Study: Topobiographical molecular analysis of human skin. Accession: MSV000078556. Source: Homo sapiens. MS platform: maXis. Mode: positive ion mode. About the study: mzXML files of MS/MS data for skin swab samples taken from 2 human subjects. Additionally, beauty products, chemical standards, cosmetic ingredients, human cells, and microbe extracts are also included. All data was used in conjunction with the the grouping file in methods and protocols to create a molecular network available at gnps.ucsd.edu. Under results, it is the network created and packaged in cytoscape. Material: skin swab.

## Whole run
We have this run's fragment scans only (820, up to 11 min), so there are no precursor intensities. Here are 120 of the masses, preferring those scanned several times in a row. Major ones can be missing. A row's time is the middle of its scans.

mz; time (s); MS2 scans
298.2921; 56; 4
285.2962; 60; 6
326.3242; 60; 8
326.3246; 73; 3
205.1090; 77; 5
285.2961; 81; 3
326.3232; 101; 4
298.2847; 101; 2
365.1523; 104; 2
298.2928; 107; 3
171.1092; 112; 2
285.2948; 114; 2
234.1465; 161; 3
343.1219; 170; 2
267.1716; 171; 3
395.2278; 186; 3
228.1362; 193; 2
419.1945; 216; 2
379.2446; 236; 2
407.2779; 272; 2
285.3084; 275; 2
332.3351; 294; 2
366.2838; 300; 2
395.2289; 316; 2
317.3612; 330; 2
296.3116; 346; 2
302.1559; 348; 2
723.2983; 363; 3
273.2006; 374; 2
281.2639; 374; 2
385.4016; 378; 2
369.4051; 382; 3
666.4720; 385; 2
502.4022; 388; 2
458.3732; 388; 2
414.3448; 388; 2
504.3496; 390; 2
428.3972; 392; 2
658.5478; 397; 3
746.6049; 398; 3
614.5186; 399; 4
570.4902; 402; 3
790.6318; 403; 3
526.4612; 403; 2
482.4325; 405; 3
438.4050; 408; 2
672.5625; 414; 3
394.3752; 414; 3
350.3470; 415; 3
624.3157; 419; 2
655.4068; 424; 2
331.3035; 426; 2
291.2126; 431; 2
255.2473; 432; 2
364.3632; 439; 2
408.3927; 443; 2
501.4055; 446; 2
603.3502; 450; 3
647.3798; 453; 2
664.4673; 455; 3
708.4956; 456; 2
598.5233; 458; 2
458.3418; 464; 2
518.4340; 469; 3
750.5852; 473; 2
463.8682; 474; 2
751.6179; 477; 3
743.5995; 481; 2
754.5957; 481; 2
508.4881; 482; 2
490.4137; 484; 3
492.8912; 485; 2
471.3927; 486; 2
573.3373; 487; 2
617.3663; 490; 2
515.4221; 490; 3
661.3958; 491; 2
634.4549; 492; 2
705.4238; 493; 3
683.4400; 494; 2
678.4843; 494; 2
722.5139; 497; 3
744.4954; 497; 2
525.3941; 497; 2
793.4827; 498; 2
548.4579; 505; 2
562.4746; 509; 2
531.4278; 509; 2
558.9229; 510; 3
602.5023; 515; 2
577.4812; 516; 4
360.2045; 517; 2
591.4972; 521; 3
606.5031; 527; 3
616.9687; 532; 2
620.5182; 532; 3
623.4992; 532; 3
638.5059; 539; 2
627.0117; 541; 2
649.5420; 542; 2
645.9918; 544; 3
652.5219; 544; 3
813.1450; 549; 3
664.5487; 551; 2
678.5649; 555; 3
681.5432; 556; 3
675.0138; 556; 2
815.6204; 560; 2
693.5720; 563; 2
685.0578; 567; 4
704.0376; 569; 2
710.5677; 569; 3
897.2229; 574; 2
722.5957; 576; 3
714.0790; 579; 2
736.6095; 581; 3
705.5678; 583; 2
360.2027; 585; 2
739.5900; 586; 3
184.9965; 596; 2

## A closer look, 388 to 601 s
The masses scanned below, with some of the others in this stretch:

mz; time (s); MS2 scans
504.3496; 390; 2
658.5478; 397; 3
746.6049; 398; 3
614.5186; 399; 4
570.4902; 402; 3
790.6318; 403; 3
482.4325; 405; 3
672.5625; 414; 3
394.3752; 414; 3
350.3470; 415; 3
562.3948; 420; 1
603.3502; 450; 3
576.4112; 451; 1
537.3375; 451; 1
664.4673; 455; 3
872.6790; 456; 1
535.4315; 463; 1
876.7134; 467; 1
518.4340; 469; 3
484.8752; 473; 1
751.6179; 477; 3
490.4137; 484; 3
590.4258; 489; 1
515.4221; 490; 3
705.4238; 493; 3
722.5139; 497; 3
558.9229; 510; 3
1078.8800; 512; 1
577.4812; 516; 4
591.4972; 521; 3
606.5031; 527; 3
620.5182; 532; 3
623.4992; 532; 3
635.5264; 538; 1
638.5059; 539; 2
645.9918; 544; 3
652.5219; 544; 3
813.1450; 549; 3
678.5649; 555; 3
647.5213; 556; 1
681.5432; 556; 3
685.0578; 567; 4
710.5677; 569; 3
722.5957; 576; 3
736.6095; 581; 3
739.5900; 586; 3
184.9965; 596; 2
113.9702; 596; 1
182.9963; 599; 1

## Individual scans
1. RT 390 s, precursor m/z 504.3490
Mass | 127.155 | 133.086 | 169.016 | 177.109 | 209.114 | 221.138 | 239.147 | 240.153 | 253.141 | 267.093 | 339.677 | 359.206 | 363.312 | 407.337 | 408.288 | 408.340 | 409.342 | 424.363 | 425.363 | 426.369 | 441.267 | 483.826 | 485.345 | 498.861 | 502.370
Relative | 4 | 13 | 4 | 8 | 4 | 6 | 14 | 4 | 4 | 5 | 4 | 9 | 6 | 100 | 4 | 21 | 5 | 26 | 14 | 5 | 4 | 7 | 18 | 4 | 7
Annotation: Best ion formula, uncertain: C24H51NNaO8+. This ion alone may not settle the call. Confidence 0.66.
Assigned peaks: 133.086 C6H13O3+; 177.109 C8H17O4+; 221.138 C10H21O5+; 239.147 C10H23O6+; 407.337 C22H47O6+ (C2H4NNaO2 lost)

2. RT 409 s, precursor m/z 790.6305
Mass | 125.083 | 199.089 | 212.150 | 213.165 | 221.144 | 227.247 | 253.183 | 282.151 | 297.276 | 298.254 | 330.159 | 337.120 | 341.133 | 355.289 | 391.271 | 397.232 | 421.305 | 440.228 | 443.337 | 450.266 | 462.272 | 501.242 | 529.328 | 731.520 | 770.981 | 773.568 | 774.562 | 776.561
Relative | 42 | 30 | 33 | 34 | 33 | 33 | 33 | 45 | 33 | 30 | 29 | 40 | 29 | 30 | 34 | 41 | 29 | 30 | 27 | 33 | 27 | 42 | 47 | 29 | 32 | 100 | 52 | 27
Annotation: Best ion formula, uncertain: C44H89NO8P+. This scan alone may not settle the call.

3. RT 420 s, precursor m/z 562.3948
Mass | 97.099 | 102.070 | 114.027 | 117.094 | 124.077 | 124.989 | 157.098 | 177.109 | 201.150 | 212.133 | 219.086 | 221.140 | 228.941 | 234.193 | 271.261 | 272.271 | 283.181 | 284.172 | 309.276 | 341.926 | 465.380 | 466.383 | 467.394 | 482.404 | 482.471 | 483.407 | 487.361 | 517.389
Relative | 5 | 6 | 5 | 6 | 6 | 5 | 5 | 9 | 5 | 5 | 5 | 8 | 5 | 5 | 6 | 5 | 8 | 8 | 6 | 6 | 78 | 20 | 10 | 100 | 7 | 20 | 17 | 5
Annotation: Best ion formula, uncertain: C29H56NO9+. This scan alone may not settle the call.

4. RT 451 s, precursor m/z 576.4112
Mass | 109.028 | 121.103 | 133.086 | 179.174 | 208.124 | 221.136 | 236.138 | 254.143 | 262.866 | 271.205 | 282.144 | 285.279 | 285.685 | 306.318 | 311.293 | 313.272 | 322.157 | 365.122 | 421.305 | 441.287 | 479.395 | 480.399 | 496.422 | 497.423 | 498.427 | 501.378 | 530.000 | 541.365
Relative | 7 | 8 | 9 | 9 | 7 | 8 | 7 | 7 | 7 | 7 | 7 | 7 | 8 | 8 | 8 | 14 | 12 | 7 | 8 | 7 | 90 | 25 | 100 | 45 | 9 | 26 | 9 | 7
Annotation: Best ion formula, uncertain: C30H58NO9+. This scan alone may not settle the call.

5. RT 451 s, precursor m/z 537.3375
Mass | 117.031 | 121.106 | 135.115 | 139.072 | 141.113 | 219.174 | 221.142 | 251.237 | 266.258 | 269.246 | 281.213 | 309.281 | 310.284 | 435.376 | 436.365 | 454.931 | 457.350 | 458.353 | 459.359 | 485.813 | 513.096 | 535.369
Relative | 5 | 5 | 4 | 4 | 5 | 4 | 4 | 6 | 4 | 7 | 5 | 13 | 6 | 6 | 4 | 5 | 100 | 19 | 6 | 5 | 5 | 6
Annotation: Best ion formula, uncertain: C29H49N2O5S+. Confidence 0.58.
Assigned peaks: 117.031 C8H5O+; 135.115 C10H15+; 139.072 C3H11N2O4+; 251.237 C17H31O+; 269.246 C17H33O2+; 459.359 C28H47N2O3+ (CH2O2S lost)
Candidates for C29H48N2O5S [M+H]+, with the chance of each: 0.37 CCCCCCCCCCCCCCCCCCC1CC(=O)N(c2ccc(NS(C)(=O)=O)c(O)c2)C1=O; 0.63 other

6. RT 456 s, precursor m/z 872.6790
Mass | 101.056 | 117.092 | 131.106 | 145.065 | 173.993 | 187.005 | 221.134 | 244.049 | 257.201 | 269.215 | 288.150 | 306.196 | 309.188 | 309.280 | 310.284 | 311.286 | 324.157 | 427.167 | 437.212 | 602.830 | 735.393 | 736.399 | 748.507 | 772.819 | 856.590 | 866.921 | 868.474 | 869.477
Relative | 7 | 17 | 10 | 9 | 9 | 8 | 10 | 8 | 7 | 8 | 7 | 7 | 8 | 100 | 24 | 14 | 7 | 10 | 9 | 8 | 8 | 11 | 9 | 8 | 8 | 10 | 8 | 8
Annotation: Best ion formula, uncertain: C49H95NO9P+. This ion alone may not settle the call. Confidence 0.50.
Assigned peaks: 117.092 C6H13O2+; 131.106 C7H15O2+; 145.065 C10H9O+; 173.993 C5H5NO4P+; 309.280 C20H37O2+

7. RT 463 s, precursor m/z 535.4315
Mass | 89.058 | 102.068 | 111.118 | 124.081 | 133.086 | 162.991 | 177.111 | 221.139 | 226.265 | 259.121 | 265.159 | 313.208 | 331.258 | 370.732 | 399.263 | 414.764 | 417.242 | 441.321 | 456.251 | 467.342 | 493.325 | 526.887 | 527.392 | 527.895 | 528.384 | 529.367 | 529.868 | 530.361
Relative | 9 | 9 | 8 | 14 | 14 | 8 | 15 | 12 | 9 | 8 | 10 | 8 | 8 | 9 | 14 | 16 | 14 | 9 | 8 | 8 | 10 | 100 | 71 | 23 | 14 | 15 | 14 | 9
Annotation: Best ion formula, uncertain: C28H59N2O7+. This ion alone may not settle the call.

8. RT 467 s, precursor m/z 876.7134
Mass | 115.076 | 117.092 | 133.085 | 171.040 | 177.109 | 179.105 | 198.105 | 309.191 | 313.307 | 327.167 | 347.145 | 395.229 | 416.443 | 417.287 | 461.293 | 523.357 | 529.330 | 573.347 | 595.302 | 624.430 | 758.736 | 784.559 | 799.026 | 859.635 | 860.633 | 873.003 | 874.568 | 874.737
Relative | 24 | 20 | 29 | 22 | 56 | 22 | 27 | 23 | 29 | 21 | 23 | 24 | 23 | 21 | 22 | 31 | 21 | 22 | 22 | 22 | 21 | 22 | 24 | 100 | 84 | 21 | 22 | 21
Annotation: Best ion formula, uncertain: C56H94NO6+. This scan alone may not settle the call.

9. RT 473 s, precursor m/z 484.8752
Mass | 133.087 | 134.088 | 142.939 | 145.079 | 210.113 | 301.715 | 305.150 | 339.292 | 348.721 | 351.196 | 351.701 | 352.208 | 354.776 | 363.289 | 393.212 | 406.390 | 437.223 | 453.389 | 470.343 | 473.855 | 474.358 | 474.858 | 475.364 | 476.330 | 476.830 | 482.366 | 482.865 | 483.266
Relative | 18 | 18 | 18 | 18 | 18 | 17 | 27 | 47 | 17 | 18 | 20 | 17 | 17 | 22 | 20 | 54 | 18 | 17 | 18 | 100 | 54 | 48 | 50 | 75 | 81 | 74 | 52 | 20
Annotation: Reads as inorganic or metal-containing ion. This scan alone may not settle the call. Confidence 0.66.

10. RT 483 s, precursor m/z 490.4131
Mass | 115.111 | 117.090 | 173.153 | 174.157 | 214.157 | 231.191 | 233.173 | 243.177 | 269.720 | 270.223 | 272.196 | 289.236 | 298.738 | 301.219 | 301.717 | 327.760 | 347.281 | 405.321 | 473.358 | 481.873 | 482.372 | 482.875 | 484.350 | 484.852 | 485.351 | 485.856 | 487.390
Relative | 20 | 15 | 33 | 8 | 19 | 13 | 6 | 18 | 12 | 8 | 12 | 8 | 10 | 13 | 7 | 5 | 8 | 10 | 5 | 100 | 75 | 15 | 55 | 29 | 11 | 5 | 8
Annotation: Best ion formula, uncertain: C27H56NO6+. This scan alone may not settle the call. Much of the strong signal is not assigned to this ion.

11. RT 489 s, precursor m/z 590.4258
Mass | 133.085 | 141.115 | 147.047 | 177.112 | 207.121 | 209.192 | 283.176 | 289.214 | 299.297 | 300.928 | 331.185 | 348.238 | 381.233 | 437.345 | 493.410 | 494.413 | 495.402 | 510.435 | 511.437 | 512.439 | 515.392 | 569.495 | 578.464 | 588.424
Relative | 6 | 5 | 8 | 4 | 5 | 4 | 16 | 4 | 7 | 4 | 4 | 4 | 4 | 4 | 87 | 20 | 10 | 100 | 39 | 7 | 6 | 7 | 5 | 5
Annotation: Best ion formula, uncertain: C31H60NO9+. This spectrum alone may not be enough to confirm it.

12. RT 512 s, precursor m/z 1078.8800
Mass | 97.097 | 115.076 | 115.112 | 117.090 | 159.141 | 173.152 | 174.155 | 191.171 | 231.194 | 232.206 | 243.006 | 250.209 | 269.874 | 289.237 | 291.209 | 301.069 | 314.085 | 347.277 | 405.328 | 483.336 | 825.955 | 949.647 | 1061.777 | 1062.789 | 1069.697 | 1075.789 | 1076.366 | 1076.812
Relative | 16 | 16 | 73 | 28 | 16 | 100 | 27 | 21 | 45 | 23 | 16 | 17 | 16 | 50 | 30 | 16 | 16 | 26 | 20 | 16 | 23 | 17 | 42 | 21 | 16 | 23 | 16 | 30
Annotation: Best ion formula, uncertain: C71H116NO6+. This scan alone may not settle the call. Confidence 0.74.
Assigned peaks: 115.076 C6H11O2+; 115.112 C7H15O+; 117.090 C6H13O2+; 173.152 C10H21O2+; 231.194 C13H27O3+; 232.206 C16H26N+; 289.237 C16H33O4+; 291.209 C22H27+; 301.069 C16H13O6+; 347.277 C19H39O5+

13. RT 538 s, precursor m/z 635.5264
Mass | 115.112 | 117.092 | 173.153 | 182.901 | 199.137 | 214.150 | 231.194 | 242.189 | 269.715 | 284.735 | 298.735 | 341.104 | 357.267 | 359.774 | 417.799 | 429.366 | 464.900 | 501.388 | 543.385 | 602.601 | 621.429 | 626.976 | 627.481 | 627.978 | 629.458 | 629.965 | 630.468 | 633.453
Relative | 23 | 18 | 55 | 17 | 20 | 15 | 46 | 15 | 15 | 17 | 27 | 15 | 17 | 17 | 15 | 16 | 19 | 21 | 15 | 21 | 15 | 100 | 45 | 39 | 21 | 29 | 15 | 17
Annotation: Best ion formula, uncertain: C39H71O6+. This scan alone may not settle the call.

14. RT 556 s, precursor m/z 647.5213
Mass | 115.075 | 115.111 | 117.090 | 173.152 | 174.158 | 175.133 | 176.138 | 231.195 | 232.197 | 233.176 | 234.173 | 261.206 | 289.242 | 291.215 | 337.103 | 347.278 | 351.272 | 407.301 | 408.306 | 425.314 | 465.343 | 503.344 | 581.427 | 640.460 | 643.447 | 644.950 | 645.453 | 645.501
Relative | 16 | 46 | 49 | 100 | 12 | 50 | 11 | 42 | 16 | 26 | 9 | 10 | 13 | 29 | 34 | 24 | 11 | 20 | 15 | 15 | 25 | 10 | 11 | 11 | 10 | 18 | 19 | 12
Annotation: Best ion formula, uncertain: C35H71N2O8+. This ion alone may not settle the call. Confidence 0.76.
Assigned peaks: 115.075 C6H11O2+; 115.111 C7H15O+; 117.090 C6H13O2+; 173.152 C10H21O2+; 175.133 C9H19O3+; 231.195 C13H27O3+; 261.206 C14H29O4+; 291.215 C15H31O5+; 347.278 C19H39O5+; 351.272 C18H39O6+; 407.301 C21H43O7+; 465.343 C24H49O8+

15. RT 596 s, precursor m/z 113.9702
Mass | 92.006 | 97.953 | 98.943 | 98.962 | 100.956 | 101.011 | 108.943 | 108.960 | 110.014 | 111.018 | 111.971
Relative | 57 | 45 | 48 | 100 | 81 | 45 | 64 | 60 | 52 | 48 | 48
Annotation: Reads as inorganic or metal-containing ion. This scan alone may not settle the call. Confidence 0.64.

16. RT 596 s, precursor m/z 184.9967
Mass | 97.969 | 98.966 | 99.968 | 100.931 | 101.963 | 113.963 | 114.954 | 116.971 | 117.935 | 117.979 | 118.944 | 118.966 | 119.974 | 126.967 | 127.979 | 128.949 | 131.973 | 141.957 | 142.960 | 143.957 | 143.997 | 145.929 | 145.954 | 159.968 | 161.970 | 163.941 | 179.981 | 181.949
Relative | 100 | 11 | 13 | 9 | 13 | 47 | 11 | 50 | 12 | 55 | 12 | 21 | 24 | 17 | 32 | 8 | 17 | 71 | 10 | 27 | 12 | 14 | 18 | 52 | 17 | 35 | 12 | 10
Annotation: Reads as inorganic or metal-containing ion. Confidence 0.80.

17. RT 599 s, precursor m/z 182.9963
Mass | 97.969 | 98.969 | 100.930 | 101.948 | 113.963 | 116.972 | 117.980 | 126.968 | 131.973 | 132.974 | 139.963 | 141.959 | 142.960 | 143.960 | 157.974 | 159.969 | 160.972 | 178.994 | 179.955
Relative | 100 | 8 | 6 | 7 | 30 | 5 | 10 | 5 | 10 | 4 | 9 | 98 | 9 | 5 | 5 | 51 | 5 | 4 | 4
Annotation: Reads as inorganic or metal-containing ion. Confidence 0.80.

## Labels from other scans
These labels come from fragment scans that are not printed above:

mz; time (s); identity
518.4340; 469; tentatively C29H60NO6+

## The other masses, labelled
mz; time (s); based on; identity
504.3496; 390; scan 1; tentatively C24H51NNaO8+
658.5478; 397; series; likely an ethoxylated polymer, in a series 44.026 Da apart in neutral mass
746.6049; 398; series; likely an ethoxylated polymer, in a series 44.026 Da apart in neutral mass
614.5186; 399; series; likely an ethoxylated polymer, in a series 44.026 Da apart in neutral mass
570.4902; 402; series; likely an ethoxylated polymer, in a series 44.026 Da apart in neutral mass
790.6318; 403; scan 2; tentatively C44H89NO8P+, in a PEG-type series, so probably a contaminant
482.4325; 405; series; likely an ethoxylated polymer, in a series 44.026 Da apart in neutral mass
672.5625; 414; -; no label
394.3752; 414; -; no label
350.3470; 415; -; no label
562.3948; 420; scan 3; tentatively C29H56NO9+
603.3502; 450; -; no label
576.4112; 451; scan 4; tentatively C30H58NO9+
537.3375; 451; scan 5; tentatively C29H49N2O5S+
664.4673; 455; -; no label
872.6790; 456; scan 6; tentatively C49H95NO9P+
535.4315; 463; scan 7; tentatively C28H59N2O7+
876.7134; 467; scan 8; tentatively C56H94NO6+
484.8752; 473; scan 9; probably an inorganic or metal-containing ion
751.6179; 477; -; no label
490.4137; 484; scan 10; tentatively C27H56NO6+ (the spectrum may be mixed)
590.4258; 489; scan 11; tentatively C31H60NO9+
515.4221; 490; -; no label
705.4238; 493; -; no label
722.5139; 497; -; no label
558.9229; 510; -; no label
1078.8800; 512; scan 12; tentatively C71H116NO6+
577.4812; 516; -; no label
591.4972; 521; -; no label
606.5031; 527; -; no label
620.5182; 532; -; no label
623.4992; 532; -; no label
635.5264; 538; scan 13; tentatively C39H71O6+
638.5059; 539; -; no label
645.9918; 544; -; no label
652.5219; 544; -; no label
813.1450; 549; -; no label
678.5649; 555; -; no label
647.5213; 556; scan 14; tentatively C35H71N2O8+
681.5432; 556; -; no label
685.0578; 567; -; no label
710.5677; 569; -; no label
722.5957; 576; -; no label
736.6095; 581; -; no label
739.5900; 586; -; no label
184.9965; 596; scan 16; probably an inorganic or metal-containing ion
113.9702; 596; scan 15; probably an inorganic or metal-containing ion
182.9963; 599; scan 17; probably an inorganic or metal-containing ion